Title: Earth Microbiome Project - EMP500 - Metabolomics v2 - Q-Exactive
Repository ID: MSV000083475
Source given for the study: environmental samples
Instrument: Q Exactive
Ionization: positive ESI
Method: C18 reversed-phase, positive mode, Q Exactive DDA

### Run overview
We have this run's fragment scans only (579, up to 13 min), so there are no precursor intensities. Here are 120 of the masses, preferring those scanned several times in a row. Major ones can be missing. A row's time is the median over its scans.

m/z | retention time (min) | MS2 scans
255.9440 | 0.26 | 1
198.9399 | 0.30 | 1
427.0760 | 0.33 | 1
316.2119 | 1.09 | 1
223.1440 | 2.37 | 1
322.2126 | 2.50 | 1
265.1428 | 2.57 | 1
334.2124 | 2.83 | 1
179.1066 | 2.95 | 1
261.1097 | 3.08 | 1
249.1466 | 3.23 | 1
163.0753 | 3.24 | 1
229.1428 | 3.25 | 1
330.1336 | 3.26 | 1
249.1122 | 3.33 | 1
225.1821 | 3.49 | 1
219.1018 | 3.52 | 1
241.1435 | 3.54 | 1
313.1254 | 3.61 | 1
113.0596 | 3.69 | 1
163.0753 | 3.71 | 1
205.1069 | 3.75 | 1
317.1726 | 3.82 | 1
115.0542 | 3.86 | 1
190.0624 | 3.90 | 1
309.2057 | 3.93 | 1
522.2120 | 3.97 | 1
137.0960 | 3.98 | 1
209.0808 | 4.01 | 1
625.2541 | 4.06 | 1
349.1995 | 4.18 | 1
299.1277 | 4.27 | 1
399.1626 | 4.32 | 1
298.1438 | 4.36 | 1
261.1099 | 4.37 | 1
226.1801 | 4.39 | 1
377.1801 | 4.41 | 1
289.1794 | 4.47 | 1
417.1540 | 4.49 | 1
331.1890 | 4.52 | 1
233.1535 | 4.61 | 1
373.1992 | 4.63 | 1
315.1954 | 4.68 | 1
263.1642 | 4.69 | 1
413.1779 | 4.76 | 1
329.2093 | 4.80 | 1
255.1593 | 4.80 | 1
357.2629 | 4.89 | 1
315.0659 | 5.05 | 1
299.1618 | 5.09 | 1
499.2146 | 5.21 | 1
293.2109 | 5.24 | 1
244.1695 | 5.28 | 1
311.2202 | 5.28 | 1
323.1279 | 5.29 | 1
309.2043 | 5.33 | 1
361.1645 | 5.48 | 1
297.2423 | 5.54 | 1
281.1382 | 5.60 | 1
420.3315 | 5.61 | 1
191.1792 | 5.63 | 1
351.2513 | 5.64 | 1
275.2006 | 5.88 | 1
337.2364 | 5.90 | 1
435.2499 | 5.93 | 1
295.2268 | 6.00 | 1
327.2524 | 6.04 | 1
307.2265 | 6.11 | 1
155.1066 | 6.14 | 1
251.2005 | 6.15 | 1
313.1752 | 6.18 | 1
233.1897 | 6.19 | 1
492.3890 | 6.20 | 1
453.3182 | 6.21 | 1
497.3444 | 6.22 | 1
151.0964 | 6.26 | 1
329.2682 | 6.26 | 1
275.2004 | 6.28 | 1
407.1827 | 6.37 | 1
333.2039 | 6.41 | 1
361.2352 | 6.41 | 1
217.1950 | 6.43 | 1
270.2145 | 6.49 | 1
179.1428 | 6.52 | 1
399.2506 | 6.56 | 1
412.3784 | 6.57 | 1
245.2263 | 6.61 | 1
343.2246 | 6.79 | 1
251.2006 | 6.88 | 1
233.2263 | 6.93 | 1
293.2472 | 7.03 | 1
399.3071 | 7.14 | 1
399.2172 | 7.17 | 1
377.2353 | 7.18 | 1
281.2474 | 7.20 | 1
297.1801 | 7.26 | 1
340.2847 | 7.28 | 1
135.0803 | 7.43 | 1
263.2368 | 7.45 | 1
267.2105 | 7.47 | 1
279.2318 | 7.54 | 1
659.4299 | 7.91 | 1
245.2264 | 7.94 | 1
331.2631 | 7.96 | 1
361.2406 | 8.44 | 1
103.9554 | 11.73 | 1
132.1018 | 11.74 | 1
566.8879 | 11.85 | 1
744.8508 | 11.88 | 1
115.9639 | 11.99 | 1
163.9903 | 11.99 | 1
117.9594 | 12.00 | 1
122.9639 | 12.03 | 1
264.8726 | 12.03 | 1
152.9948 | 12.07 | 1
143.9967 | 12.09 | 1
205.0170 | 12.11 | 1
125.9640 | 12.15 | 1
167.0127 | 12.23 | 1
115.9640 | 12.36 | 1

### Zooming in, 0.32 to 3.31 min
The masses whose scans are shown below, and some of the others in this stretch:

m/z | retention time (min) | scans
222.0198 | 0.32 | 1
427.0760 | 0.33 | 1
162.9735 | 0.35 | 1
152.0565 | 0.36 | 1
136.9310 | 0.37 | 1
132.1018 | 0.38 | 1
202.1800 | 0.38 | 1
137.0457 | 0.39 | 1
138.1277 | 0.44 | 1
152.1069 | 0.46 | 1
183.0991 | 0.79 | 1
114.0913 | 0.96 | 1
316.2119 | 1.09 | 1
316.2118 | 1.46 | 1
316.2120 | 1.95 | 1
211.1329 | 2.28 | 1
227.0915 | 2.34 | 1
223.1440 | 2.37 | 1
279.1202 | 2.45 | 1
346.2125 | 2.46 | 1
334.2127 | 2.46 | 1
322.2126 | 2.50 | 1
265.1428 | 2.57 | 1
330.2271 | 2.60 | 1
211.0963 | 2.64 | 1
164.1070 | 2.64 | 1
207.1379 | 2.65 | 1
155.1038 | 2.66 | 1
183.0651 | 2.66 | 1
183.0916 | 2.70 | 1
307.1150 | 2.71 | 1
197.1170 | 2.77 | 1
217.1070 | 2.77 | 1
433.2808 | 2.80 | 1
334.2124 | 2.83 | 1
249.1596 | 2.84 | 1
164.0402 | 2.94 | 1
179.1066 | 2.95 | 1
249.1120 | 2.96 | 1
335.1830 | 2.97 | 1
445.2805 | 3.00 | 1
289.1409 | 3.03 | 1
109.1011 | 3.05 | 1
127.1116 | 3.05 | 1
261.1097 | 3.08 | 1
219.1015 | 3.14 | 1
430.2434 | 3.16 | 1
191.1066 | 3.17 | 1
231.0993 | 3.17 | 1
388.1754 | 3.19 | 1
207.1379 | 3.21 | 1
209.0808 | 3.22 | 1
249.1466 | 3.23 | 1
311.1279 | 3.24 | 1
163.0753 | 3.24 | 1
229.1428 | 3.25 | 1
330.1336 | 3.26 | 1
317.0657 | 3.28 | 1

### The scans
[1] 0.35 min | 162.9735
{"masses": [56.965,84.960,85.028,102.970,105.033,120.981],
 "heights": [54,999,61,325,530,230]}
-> Likely inorganic or metal-containing ion.

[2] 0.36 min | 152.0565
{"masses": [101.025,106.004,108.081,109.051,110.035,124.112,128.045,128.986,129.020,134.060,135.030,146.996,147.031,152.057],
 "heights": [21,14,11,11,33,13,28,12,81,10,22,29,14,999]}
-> The ion is C5H6N5O+.

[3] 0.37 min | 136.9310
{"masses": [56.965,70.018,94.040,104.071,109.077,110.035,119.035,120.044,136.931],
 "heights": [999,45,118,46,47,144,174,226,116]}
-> Losses from the precursor: HPO3 to 56.965. Formula: undetermined. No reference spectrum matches.

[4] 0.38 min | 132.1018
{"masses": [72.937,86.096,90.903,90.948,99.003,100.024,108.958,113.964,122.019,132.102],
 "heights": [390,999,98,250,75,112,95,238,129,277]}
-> Tentatively Leucine, CC(C)CC(N)C(=O)O or a related isomer (C6H13NO2, [M+H]+).

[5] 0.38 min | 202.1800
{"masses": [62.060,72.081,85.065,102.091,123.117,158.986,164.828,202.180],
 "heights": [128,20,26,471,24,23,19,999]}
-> [M+H]+ of C11H23NO2, probably 4-Hydroxy-1-(2-hydroxyethyl)-2,2,6,6-tetramethylpiperidine, CC1(C)CC(O)CC(C)(C)N1CCO.
Possible structures for C11H23NO2 [M+H]+ (probability): 4-Hydroxy-1-(2-hydroxyethyl)-2,2,6,6-tetramethylpiperidine, CC1(C)CC(O)CC(C)(C)N1CCO, p=78%; 1-(2-hydroxyethyl)-2,2,5,6-tetramethylpiperidin-4-ol, CC1C(O)CC(C)(C)N(CCO)C1C, p=4%; 1-(2-hydroxyethyl)-2,2,5,5-tetramethylpiperidin-4-ol, CC1(C)CN(CCO)C(C)(C)CC1O, p=4%; something else, p=14%
Assigned peaks: 62.060: C2H8NO+; 72.081: C4H10N+; 85.065: C5H9O+; 102.091: C5H12NO+; 123.117: C9H15+; 202.180: precursor

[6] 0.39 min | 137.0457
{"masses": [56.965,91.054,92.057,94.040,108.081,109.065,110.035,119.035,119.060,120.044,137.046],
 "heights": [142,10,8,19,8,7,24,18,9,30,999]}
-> Ion C5H5N4O+, likely [M+H]+ of C5H4N4O; structure open.

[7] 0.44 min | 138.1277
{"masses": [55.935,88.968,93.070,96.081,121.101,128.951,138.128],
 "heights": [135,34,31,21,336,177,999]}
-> The ion is C9H16N+.

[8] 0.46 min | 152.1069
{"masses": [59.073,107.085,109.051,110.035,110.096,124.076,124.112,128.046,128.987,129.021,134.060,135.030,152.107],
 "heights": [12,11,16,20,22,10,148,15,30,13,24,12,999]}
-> Ion formula probably C9H14NO+.
Assigned peaks: 107.085: C8H11+ loss of CH3NO; 109.051: C6H7NO+•; 110.096: C7H12N+ loss of C2H2O; 124.076: C7H10NO+ loss of C2H4; 124.112: C8H14N+ loss of CO; 152.107: precursor

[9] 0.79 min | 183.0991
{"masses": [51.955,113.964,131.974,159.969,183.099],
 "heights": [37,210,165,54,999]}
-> Likely inorganic or metal-containing ion. This scan alone may not settle the call.

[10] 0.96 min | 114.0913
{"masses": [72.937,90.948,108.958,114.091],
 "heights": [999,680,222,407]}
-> Ion formula probably C6H12NO+. Much of the strong signal is not assigned to this ion.

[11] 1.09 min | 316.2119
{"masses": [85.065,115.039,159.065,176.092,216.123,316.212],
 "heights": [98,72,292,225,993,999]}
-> Tentatively COC(=O)CCC(=O)OCCN1C(C)(C)CC(O)CC1(C)C (C16H29NO5, [M+H]+).
Possible structures for C16H29NO5 [M+H]+ (probability): COC(=O)CCC(=O)OCCN1C(C)(C)CC(O)CC1(C)C, p=65%; C=C(CC(=O)OC)OOCCN1C(C)(C)CC(O)CC1(C)C, p=6%; COC(=O)CCC(=O)OCCN1C(C)(C)CCC(O)C1(C)C, p=3%; something else, p=26%
Assigned peaks: 85.065: C5H9O+; 115.039: C5H7O3+; 159.065: C7H11O4+; 176.092: C7H14NO4+; 216.123: C10H18NO4+; 316.212: precursor

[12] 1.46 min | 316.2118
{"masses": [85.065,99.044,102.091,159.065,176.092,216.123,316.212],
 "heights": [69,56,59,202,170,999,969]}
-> Tentatively COC(=O)CCC(=O)OCCN1C(C)(C)CC(O)CC1(C)C (C16H29NO5, [M+H]+).
Possible structures for C16H29NO5 [M+H]+ (probability): COC(=O)CCC(=O)OCCN1C(C)(C)CC(O)CC1(C)C, p=65%; C=C(CC(=O)OC)OOCCN1C(C)(C)CC(O)CC1(C)C, p=6%; COC(=O)CCC(=O)OCCN1C(C)(C)CCC(O)C1(C)C, p=3%; something else, p=26%
Assigned peaks: 85.065: C5H9O+; 99.044: C5H7O2+; 102.091: C5H12NO+; 159.065: C7H11O4+; 176.092: C7H14NO4+; 216.123: C10H18NO4+; 316.212: precursor

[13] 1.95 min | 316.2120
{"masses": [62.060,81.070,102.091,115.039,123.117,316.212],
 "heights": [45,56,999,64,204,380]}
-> Ion C16H30NO5+, likely [M+H]+ of C16H29NO5; structure open.
Possible structures for C16H29NO5 [M+H]+ (probability): COC(=O)CCC(=O)OCCN1C(C)(C)CC(O)CC1(C)C, p=11%; CC1(C)CC(OC(=O)CCCC(=O)O)CC(C)(C)N1CCO (in silico), p=3%; COC(=O)CCC(=O)OC1CC(C)(C)N(CCO)C(C)(C)C1 (in silico), p=3%; something else, p=83%
Assigned peaks: 62.060: C2H8NO+; 81.070: C6H9+; 102.091: C5H12NO+; 115.039: C5H7O3+; 123.117: C9H15+; 316.212: precursor

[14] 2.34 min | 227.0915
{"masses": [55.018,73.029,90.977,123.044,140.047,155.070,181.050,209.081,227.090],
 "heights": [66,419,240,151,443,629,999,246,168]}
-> [M+H]+ of C11H14O5, probably COc1cc(C(=O)CCO)cc(OC)c1O.
Possible structures for C11H14O5 [M+H]+ (probability): COc1cc(C(=O)CCO)cc(OC)c1O, p=73%; something else, p=27%
Assigned peaks: 55.018: C3H3O+; 73.029: C3H5O2+; 123.044: C7H7O2+; 140.047: C7H8O3+•; 155.070: C8H11O3+ from *c1cc(OC)c(O)c(OC)c1; 181.050: C9H9O4+ loss of C2H6O; 209.081: C11H13O4+ loss of H2O; 227.090: precursor

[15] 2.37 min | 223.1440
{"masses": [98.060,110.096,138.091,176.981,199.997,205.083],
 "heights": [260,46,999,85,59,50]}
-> The ion is C12H19N2O2+.
Assigned peaks: 98.060: C5H8NO+; 110.096: C7H12N+; 138.091: C8H12NO+ loss of C4H7NO

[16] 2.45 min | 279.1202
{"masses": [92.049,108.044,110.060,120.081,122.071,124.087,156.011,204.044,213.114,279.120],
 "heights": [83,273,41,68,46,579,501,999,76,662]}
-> Ion formula probably C13H20NaO5+. Another ion of the same compound would help confirm this.

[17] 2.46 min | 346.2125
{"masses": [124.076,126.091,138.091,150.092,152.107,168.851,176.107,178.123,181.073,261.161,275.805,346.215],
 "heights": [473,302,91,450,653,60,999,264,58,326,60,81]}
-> Ion formula probably C19H28N3O3+.
Assigned peaks: 124.076: C7H10NO+; 126.091: C7H12NO+; 138.091: C8H12NO+; 150.092: C9H12NO+; 152.107: C9H14NO+; 176.107: C11H14NO+; 178.123: C11H16NO+; 261.161: C15H21N2O2+ loss of C4H7NO; 346.215: precursor

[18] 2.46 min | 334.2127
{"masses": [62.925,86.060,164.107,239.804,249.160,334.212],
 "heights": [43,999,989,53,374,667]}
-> Ion C18H28N3O3+, likely [M+H]+ of C18H27N3O3; structure open.
Assigned peaks: 86.060: C4H8NO+; 164.107: C10H14NO+; 249.160: C14H21N2O2+ loss of C4H7NO; 334.212: precursor

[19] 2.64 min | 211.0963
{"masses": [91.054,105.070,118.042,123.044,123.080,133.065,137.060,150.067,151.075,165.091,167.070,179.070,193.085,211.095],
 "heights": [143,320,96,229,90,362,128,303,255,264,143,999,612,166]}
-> The ion is C11H15O4+.
Assigned peaks: 91.054: C7H7+; 105.070: C8H9+; 123.044: C7H7O2+ loss of C4H8O2; 123.080: C8H11O+ loss of C3H4O3; 133.065: C9H9O+ loss of C2H6O3; 137.060: C8H9O2+ loss of C3H6O2; 150.067: C9H10O2+•; 151.075: C9H11O2+ loss of C2H4O2; 165.091: C10H13O2+ loss of CH2O2; 167.070: C9H11O3+ loss of C2H4O; 179.070: C10H11O3+ loss of CH4O; 193.085: C11H13O3+ loss of H2O; 211.095: precursor

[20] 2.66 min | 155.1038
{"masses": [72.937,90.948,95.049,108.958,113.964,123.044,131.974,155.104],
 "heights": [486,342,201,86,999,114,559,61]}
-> Low-mass fragments fit 95.049 C6H7O+. Formula: undetermined. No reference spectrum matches.

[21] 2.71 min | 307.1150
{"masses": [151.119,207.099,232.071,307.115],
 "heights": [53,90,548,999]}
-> The ion is C14H20NaO6+.
Assigned peaks: 207.099: C10H16NaO3+; 232.071: C11H13NaO4+•; 307.115: precursor

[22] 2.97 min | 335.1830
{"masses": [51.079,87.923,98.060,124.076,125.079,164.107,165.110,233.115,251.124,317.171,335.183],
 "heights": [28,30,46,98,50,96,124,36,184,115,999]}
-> Losses from the precursor: H2O to 317.171. Low-mass fragments fit 164.107 C10H14NO+, 124.076 C7H10NO+, 98.060 C5H8NO+. Formula: undetermined. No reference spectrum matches.

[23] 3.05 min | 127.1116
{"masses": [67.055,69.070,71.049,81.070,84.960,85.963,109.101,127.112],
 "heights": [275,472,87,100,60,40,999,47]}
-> Ion C8H15O+, likely [M+H]+ of C8H14O; structure open.
Assigned peaks: 67.055: C5H7+ loss of C3H8O; 69.070: C5H9+ loss of C3H6O; 71.049: C4H7O+ loss of C4H8; 81.070: C6H9+ loss of C2H6O; 109.101: C8H13+ loss of H2O; 127.112: precursor

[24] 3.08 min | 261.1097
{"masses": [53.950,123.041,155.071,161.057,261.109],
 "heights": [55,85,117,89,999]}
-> Ion formula probably C13H18NaO4+.
Assigned peaks: 123.041: C5H8NaO2+; 155.071: C8H11O3+; 161.057: C8H10NaO2+; 261.109: precursor

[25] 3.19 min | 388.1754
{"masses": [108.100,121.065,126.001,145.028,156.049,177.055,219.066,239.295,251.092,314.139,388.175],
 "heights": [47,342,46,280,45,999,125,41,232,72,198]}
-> The ion is C21H26NO6+.
Assigned peaks: 121.065: C8H9O+; 145.028: C9H5O2+; 177.055: C10H9O3+; 219.066: C12H11O4+; 251.092: C13H15O5+; 314.139: C18H20NO4+ loss of C3H6O2; 388.175: precursor

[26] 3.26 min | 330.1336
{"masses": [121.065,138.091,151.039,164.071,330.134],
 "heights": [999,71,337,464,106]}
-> Ion C18H20NO5+, likely [M+H]+ of C18H19NO5; structure open.
Assigned peaks: 121.065: C8H9O+; 138.091: C8H12NO+; 151.039: C8H7O3+; 164.071: C9H10NO2+; 330.134: precursor

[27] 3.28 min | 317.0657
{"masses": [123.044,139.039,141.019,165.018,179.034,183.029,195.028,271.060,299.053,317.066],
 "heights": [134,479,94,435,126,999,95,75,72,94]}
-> The ion is C16H13O7+.
Assigned peaks: 123.044: C7H7O2+; 139.039: C7H7O3+; 141.019: C6H5O4+; 165.018: C8H5O4+; 179.034: C9H7O4+; 183.029: C8H7O5+; 195.028: C9H7O5+; 271.060: C15H11O5+ loss of CH2O2; 317.066: precursor

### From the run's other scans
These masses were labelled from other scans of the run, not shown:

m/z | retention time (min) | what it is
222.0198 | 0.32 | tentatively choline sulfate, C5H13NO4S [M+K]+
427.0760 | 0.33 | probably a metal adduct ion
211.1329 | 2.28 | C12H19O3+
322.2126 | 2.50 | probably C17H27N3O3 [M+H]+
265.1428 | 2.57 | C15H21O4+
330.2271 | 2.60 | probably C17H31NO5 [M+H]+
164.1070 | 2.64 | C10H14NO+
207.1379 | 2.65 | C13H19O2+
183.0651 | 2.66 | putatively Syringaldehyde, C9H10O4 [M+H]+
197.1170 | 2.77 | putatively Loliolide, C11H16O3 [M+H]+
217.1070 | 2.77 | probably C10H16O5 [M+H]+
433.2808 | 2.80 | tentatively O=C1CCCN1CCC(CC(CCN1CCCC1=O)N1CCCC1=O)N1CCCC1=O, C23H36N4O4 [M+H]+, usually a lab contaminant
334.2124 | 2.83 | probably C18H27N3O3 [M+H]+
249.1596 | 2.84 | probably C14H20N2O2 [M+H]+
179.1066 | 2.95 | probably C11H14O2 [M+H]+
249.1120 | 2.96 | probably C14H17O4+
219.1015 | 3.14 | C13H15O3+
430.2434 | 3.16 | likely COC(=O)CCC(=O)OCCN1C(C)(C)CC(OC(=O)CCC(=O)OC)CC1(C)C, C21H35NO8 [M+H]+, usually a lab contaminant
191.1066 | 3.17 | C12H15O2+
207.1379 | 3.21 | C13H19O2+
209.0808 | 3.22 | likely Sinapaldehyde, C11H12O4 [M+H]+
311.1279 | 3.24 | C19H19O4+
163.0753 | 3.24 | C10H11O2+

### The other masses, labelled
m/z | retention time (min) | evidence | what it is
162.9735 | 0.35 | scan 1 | probably an inorganic or metal-containing ion
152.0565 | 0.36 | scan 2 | probably C5H6N5O+
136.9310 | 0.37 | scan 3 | no label
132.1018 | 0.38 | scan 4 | tentatively Leucine or an isomer, C6H13NO2 [M+H]+
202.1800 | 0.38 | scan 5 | likely 4-Hydroxy-1-(2-hydroxyethyl)-2,2,6,6-tetramethylpiperidine, C11H23NO2 [M+H]+, usually a lab contaminant
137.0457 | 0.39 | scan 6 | probably C5H4N4O [M+H]+
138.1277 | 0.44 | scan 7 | probably C9H16N+
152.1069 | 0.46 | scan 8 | tentatively C9H14NO+
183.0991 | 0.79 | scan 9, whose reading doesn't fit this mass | no label
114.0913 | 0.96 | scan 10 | tentatively C6H12NO+ (the spectrum may be mixed)
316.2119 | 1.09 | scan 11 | tentatively COC(=O)CCC(=O)OCCN1C(C)(C)CC(O)CC1(C)C, C16H29NO5 [M+H]+, usually a lab contaminant
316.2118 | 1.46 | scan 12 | tentatively COC(=O)CCC(=O)OCCN1C(C)(C)CC(O)CC1(C)C, C16H29NO5 [M+H]+, usually a lab contaminant
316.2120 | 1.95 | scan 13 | probably C16H29NO5 [M+H]+
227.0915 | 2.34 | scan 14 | likely COc1cc(C(=O)CCO)cc(OC)c1O, C11H14O5 [M+H]+
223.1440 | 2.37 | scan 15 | C12H19N2O2+
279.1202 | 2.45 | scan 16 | tentatively C13H20NaO5+
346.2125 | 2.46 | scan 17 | tentatively C19H28N3O3+
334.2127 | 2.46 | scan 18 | probably C18H27N3O3 [M+H]+
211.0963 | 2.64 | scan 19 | C11H15O4+
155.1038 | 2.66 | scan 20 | no label
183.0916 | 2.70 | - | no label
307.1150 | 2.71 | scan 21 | C14H20NaO6+
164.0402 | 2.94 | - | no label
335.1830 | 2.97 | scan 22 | no label
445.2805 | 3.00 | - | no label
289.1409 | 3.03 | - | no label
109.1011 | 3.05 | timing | probably [M+H-H2O]+ of the molecule that gives 127.1116 (C8H14O)
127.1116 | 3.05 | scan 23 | probably C8H14O [M+H]+
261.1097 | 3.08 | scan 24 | tentatively C13H18NaO4+
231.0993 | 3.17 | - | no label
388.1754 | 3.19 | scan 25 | C21H26NO6+
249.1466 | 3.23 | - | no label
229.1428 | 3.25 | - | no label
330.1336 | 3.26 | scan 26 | probably C18H19NO5 [M+H]+
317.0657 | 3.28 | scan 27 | C16H13O7+

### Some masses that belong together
- At 3.05 min, 2 masses probably come from one molecule, C8H14O: 127.1116 [M+H]+ and 109.1011 [M+H-H2O]+.